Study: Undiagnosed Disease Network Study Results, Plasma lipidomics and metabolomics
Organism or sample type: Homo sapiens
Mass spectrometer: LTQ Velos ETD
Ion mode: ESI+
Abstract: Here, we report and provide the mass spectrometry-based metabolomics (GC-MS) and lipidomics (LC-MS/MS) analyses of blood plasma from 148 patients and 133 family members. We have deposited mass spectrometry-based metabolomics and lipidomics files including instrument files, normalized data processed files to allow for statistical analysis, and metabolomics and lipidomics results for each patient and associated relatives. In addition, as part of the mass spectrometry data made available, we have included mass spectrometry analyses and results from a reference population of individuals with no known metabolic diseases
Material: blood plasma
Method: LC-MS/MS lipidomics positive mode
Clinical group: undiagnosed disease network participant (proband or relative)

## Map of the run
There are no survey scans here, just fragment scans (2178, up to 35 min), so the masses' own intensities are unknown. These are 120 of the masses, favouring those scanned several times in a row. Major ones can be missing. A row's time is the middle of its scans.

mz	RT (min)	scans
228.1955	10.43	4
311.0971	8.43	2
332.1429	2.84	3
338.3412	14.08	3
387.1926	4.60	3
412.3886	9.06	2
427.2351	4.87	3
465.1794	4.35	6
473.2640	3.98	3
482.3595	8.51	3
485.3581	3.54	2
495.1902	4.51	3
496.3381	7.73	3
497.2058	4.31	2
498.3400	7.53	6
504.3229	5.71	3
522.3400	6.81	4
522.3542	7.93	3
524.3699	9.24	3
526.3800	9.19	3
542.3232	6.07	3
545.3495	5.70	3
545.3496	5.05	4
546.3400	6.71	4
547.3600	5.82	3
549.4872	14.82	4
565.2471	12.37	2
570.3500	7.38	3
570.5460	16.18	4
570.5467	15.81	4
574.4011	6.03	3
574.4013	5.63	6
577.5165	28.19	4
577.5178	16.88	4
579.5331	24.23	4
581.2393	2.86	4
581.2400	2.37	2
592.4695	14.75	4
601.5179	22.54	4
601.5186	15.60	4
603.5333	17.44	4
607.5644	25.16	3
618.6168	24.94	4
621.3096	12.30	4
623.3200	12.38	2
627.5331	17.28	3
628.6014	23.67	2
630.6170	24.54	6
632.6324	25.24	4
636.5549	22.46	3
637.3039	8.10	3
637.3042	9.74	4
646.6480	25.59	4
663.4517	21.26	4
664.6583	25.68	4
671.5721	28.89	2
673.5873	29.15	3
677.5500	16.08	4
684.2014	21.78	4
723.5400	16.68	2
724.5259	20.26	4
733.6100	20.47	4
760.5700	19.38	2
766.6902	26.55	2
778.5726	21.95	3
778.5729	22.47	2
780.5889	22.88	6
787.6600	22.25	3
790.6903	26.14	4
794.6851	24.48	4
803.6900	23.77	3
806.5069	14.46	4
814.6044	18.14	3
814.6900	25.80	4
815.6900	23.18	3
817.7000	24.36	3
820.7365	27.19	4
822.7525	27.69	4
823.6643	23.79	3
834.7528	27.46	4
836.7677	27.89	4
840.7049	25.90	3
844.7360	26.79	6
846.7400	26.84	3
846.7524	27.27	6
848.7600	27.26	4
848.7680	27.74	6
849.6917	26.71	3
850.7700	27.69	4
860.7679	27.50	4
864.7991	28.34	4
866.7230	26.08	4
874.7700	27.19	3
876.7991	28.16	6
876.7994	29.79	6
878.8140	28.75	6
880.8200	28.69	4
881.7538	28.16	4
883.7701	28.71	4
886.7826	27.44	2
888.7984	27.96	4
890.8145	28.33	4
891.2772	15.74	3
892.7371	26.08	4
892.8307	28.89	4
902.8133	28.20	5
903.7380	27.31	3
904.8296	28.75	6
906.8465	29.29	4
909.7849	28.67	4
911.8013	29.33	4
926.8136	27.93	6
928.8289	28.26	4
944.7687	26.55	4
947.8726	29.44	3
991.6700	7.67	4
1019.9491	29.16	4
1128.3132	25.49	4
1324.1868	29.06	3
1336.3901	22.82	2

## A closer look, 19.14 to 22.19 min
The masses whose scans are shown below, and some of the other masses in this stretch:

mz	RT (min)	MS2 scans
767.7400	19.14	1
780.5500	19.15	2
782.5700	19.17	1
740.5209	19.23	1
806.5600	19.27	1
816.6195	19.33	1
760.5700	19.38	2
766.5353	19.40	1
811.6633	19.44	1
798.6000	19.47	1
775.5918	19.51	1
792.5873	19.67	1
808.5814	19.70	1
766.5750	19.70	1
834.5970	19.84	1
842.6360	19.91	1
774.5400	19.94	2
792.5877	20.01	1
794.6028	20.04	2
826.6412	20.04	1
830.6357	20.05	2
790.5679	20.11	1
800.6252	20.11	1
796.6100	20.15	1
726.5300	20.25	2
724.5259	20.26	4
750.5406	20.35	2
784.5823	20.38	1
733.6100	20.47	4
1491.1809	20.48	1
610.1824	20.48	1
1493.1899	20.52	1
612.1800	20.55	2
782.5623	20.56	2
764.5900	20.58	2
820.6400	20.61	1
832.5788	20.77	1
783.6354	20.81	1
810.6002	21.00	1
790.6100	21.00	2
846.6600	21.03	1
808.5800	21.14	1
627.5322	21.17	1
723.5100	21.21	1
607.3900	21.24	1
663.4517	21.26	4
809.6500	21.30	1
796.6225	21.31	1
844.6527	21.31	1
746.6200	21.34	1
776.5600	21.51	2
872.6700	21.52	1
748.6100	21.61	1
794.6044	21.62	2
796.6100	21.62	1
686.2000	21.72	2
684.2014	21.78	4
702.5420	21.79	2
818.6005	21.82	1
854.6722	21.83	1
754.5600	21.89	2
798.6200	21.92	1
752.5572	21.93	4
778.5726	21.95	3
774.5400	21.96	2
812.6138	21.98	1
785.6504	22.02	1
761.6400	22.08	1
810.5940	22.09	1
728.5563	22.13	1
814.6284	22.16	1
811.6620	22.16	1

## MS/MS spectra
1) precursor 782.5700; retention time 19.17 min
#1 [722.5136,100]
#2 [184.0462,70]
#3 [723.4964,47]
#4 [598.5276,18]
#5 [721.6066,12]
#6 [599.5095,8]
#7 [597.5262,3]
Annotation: A weak lead: PC 36:4, C44H80NO8P, [M+H]+. This scan alone may not settle the call. Estimated probability 0.64.
Peak formulas, by exact mass:
- 722.5136 C41H73NO7P+ loss of C3H8O
- 723.4964 C41H72O8P+ loss of C3H9N

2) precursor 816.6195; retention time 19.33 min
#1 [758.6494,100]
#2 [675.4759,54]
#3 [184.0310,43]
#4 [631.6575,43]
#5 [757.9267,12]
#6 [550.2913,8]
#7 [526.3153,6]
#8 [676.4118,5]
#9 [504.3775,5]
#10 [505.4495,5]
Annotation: Tentative composition C44H87N3O8P+. Another ion of the same compound would help confirm this.

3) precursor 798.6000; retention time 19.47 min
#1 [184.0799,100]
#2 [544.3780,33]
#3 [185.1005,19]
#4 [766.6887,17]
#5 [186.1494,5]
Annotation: Tentative composition C45H85NO8P+. This scan alone may not settle the call.

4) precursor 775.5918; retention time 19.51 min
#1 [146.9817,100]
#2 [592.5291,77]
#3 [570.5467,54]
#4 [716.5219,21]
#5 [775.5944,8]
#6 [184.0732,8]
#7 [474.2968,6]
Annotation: Tentative composition C42H84N2O8P+. This scan alone may not settle the call. Estimated probability 0.69.
Peak formulas, by exact mass:
- 184.0732 C5H15NO4P+
- 474.2968 C24H45NO6P+
- 570.5467 C35H72NO4+
- 592.5291 C37H70NO4+ loss of C5H14NO4P
- 716.5219 C39H75NO8P+ loss of C3H9N
- 775.5944 precursor

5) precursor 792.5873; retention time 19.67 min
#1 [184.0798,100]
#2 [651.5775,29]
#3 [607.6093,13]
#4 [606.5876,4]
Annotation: Tentative composition C46H83NO7P+.

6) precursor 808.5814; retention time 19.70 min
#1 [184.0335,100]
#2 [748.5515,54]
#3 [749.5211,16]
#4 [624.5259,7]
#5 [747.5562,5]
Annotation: Tentative composition C46H83NO8P+.

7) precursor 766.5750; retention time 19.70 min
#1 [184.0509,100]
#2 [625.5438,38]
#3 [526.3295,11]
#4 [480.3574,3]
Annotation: Tentative composition C44H81NO7P+. This scan alone may not settle the call. Estimated probability 0.68.
Peak formulas, by exact mass:
- 184.0509 C12H8O2+•
- 526.3295 C28H49NO6P+
- 625.5438 C41H71NO3+•

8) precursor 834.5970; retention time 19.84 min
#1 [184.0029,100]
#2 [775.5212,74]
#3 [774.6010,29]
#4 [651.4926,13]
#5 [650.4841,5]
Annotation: Likely the lipid PC 38:3 (C46H86NO8P, [M+Na]+). Another ion of the same compound would help confirm this. Estimated probability 0.77.
Peak formulas, by exact mass:
- 774.6010 C43H85NO8P+ loss of C3HNa

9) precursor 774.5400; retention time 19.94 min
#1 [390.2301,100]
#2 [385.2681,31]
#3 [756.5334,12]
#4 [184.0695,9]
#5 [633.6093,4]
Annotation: Tentative composition C45H77NO7P+. This scan alone may not settle the call. Estimated probability 0.70.
Peak formulas, by exact mass:
- 390.2301 C23H35O3P+•
- 756.5334 C45H75NO6P+ loss of H2O

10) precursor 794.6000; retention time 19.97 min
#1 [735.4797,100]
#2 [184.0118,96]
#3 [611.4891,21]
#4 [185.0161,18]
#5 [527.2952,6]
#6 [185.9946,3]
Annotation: Tentative composition C46H85NO7P+.

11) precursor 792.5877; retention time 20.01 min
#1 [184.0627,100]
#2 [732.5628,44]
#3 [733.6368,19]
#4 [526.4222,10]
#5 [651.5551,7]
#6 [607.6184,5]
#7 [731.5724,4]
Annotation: Tentative composition C46H83NO7P+. This scan alone may not settle the call. Some main peaks are unassigned, so the spectrum may be mixed.

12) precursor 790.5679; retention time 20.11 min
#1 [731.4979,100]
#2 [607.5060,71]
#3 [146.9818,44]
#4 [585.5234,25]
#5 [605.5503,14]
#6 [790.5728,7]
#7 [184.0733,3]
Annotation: Likely formula C44H82NO7P ([M+Na]+, ion C44H82NNaO7P+). Estimated probability 0.75. Class: Glycerophospholipids.
Peak formulas, by exact mass:
- 146.9818 C2H5NaO4P+
- 585.5234 C39H69O3+
- 605.5503 C39H73O4+ loss of C5H9NNaO3P
- 731.4979 C41H73NaO7P+ loss of C3H9N
- 790.5728 precursor

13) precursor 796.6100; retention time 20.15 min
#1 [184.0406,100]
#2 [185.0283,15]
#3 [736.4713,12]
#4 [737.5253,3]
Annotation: Tentative composition C46H85NO7P+. The selected precursor is its M+2 isotope peak.

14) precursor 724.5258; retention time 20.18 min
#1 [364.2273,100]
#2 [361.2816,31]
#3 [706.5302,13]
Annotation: Tentative composition C41H75NO7P+. Estimated probability 0.61.
Peak formulas, by exact mass:
- 364.2273 C24H30NO2+

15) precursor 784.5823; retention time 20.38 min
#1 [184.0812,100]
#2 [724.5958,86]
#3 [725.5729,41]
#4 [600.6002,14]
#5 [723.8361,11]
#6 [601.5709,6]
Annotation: Tentative composition C44H83NO8P+. This scan alone may not settle the call.

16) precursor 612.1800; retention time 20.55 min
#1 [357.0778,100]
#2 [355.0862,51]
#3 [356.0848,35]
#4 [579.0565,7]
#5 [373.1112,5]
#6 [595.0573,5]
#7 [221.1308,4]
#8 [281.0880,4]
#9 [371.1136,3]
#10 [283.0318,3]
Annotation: Likely siloxane background ion. This scan alone may not settle the call. Estimated probability 0.91.

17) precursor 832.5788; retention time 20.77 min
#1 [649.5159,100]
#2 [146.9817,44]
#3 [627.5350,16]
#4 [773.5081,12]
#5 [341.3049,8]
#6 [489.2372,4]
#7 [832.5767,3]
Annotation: A weak lead: PC 38:4, C46H84NO8P, [M+Na]+. Estimated probability 0.50.
Peak formulas, by exact mass:
- 146.9817 C2H5NaO4P+
- 341.3049 C21H41O3+
- 489.2372 C25H39NaO6P+
- 627.5350 C41H71O4+
- 773.5081 C43H75NaO8P+ loss of C3H9N
- 832.5767 precursor

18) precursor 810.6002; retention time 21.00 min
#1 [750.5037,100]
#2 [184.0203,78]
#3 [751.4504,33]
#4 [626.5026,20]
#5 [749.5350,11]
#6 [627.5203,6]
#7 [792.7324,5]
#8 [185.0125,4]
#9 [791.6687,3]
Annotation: Tentative composition C46H85NO8P+. This scan alone may not settle the call. Some main peaks are unassigned, so the spectrum may be mixed.

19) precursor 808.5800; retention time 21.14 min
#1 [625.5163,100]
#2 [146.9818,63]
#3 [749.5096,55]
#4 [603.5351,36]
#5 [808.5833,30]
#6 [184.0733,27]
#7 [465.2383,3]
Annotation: Tentative composition C44H84NNaO8P+. Estimated probability 0.64.
Peak formulas, by exact mass:
- 146.9818 C2H5NaO4P+
- 603.5351 C39H71O4+
- 749.5096 C41H75NaO8P+ loss of C3H9N
- 808.5833 precursor

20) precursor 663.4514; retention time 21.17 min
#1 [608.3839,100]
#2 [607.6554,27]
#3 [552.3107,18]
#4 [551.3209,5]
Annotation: The ion is C42H64O4P+. This scan alone may not settle the call. Some main peaks are unassigned, so the spectrum may be mixed.

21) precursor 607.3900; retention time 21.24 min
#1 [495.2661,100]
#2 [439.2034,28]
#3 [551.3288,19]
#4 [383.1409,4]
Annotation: Likely formula C38H55O4P ([M+H]+, ion C38H56O4P+). Estimated probability 0.88. Class: Organic phosphoric acids and derivatives.
Peak formulas, by exact mass:
- 439.2034 C26H32O4P+ loss of C12H24
- 495.2661 C30H40O4P+ loss of C8H16
- 551.3288 C34H48O4P+ loss of C4H8
Candidates for C38H55O4P [M+H]+, with the chance of each:
- CC(C)(C)c1ccc(OP(=O)(Oc2ccc(C(C)(C)C)cc2C(C)(C)C)Oc2ccc(C(C)(C)C)cc2C(C)(C)C)cc1 (in silico) (16%)
- (2-tert-butylphenyl) bis(2,4-ditert-butylphenyl) phosphate, CC(C)(C)c1ccc(OP(=O)(Oc2ccccc2C(C)(C)C)Oc2ccc(C(C)(C)C)cc2C(C)(C)C)c(C(C)(C)C)c1 (4%)
- not listed (80%)

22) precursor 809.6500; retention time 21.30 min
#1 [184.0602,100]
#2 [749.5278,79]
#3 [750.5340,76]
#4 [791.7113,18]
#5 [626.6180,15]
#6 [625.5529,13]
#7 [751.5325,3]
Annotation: Tentative composition C47H90N2O6P+. This scan alone may not settle the call. Some main peaks are unassigned, so the spectrum may be mixed.

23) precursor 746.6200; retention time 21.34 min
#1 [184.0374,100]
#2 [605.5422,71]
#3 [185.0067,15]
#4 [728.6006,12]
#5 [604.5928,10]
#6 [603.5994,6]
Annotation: Tentative composition C42H86N2O6P+. The selected precursor is its M+1 isotope peak. Estimated probability 0.58.

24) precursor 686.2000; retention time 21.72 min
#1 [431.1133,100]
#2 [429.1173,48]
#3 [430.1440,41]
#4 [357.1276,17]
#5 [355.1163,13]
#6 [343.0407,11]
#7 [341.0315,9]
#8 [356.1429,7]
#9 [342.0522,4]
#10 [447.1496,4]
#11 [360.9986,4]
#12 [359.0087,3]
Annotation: Likely siloxane background ion. This scan alone may not settle the call. Estimated probability 0.93.

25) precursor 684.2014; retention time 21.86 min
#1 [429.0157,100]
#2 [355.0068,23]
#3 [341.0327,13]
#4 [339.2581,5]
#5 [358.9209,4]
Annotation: Likely siloxane background ion. This scan alone may not settle the call. Estimated probability 0.93.

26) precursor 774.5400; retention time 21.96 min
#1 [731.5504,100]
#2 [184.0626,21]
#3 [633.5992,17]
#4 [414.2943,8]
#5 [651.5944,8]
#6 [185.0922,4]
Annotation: Tentative composition C43H78NNaO7P+. This scan alone may not settle the call. Some main peaks are unassigned, so the spectrum may be mixed.

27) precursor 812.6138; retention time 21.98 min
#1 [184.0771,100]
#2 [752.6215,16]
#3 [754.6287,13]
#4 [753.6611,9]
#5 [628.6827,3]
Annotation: Tentative composition C46H87NO8P+. This scan alone may not settle the call.

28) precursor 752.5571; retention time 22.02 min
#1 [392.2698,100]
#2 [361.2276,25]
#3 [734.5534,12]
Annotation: Tentative composition C43H79NO7P+. Estimated probability 0.65.

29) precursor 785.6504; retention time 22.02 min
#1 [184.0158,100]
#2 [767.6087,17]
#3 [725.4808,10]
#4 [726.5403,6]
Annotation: Likely the lipid SM 40:2;O2 (C45H89N2O6P, [M+H]+). This scan alone may not settle the call. Estimated probability 0.74.
Peak formulas, by exact mass:
- 184.0158 C7H7NO3P+

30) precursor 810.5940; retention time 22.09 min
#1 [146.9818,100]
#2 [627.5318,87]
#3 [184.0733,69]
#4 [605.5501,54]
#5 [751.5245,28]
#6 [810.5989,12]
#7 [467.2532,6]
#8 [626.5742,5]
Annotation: Tentative composition C44H86NNaO8P+. This scan alone may not settle the call. Estimated probability 0.85.
Peak formulas, by exact mass:
- 146.9818 C2H5NaO4P+
- 467.2532 C23H41NaO6P+
- 605.5501 C39H73O4+
- 627.5318 C39H72NaO4+ loss of C5H14NO4P
- 751.5245 C41H77NaO8P+ loss of C3H9N
- 810.5989 precursor

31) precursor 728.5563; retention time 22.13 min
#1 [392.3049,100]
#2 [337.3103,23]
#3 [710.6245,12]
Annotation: Tentative composition C41H79NO7P+. This scan alone may not settle the call. Estimated probability 0.79.
Peak formulas, by exact mass:
- 337.3103 C22H41O2+

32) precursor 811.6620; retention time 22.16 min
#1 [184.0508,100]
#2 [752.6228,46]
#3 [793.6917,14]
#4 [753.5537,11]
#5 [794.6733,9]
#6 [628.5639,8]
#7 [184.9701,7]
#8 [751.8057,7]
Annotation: Tentative composition C45H93N2NaO6P+. This scan alone may not settle the call.

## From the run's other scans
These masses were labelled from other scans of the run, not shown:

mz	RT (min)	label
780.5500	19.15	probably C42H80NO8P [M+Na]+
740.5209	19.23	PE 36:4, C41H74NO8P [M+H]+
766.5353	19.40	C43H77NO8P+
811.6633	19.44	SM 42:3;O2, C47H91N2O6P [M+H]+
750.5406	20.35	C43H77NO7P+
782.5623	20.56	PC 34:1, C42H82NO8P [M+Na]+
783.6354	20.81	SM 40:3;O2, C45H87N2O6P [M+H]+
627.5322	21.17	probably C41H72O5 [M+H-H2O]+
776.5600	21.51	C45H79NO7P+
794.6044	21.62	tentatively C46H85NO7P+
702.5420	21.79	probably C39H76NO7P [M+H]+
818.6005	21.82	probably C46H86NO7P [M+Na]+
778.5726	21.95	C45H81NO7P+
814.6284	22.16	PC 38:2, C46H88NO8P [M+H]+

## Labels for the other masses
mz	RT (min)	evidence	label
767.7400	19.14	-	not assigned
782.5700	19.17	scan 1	tentatively PC 36:4, C44H80NO8P [M+H]+
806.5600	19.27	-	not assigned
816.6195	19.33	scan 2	tentatively C44H87N3O8P+
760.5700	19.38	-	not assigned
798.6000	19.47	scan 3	tentatively C45H85NO8P+
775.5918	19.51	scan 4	tentatively C42H84N2O8P+
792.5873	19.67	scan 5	tentatively C46H83NO7P+
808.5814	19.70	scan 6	tentatively C46H83NO8P+
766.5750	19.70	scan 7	tentatively C44H81NO7P+
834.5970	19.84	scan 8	likely PC 38:3, C46H86NO8P [M+Na]+
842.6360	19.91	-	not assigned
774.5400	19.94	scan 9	tentatively C45H77NO7P+
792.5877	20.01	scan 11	tentatively C46H83NO7P+ (the spectrum may be mixed)
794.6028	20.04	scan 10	tentatively C46H85NO7P+
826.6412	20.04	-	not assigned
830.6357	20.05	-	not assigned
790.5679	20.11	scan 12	probably C44H82NO7P [M+Na]+
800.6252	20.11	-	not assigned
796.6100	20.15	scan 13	perhaps an isotope peak of C46H85NO7P+
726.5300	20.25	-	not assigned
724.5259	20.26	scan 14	tentatively C41H75NO7P+
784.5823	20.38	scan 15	tentatively C44H83NO8P+
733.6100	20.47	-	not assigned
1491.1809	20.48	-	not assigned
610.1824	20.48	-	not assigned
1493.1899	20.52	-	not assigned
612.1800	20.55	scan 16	probably a siloxane background ion
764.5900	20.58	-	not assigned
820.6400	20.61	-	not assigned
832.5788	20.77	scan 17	tentatively PC 38:4, C46H84NO8P [M+Na]+
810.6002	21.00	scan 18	tentatively C46H85NO8P+ (the spectrum may be mixed)
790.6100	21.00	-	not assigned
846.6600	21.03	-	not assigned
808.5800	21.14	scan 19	tentatively C44H84NNaO8P+
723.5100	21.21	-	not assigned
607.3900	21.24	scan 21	probably C38H55O4P [M+H]+
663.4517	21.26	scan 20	probably C42H64O4P+ (the spectrum may be mixed)
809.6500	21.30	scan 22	tentatively C47H90N2O6P+ (the spectrum may be mixed)
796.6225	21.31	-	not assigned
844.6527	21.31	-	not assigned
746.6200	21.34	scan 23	perhaps an isotope peak of C42H86N2O6P+
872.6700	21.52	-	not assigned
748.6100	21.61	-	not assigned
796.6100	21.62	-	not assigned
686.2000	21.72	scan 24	probably a siloxane background ion
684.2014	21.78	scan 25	probably a siloxane background ion
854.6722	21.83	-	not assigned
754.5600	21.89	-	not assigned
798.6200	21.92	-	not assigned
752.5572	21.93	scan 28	tentatively C43H79NO7P+
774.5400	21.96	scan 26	tentatively C43H78NNaO7P+ (the spectrum may be mixed)
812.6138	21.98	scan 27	tentatively C46H87NO8P+
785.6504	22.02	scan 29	likely SM 40:2;O2, C45H89N2O6P [M+H]+
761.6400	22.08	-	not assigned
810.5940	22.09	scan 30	tentatively C44H86NNaO8P+
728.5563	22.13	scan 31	tentatively C41H79NO7P+
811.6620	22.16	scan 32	tentatively C45H93N2NaO6P+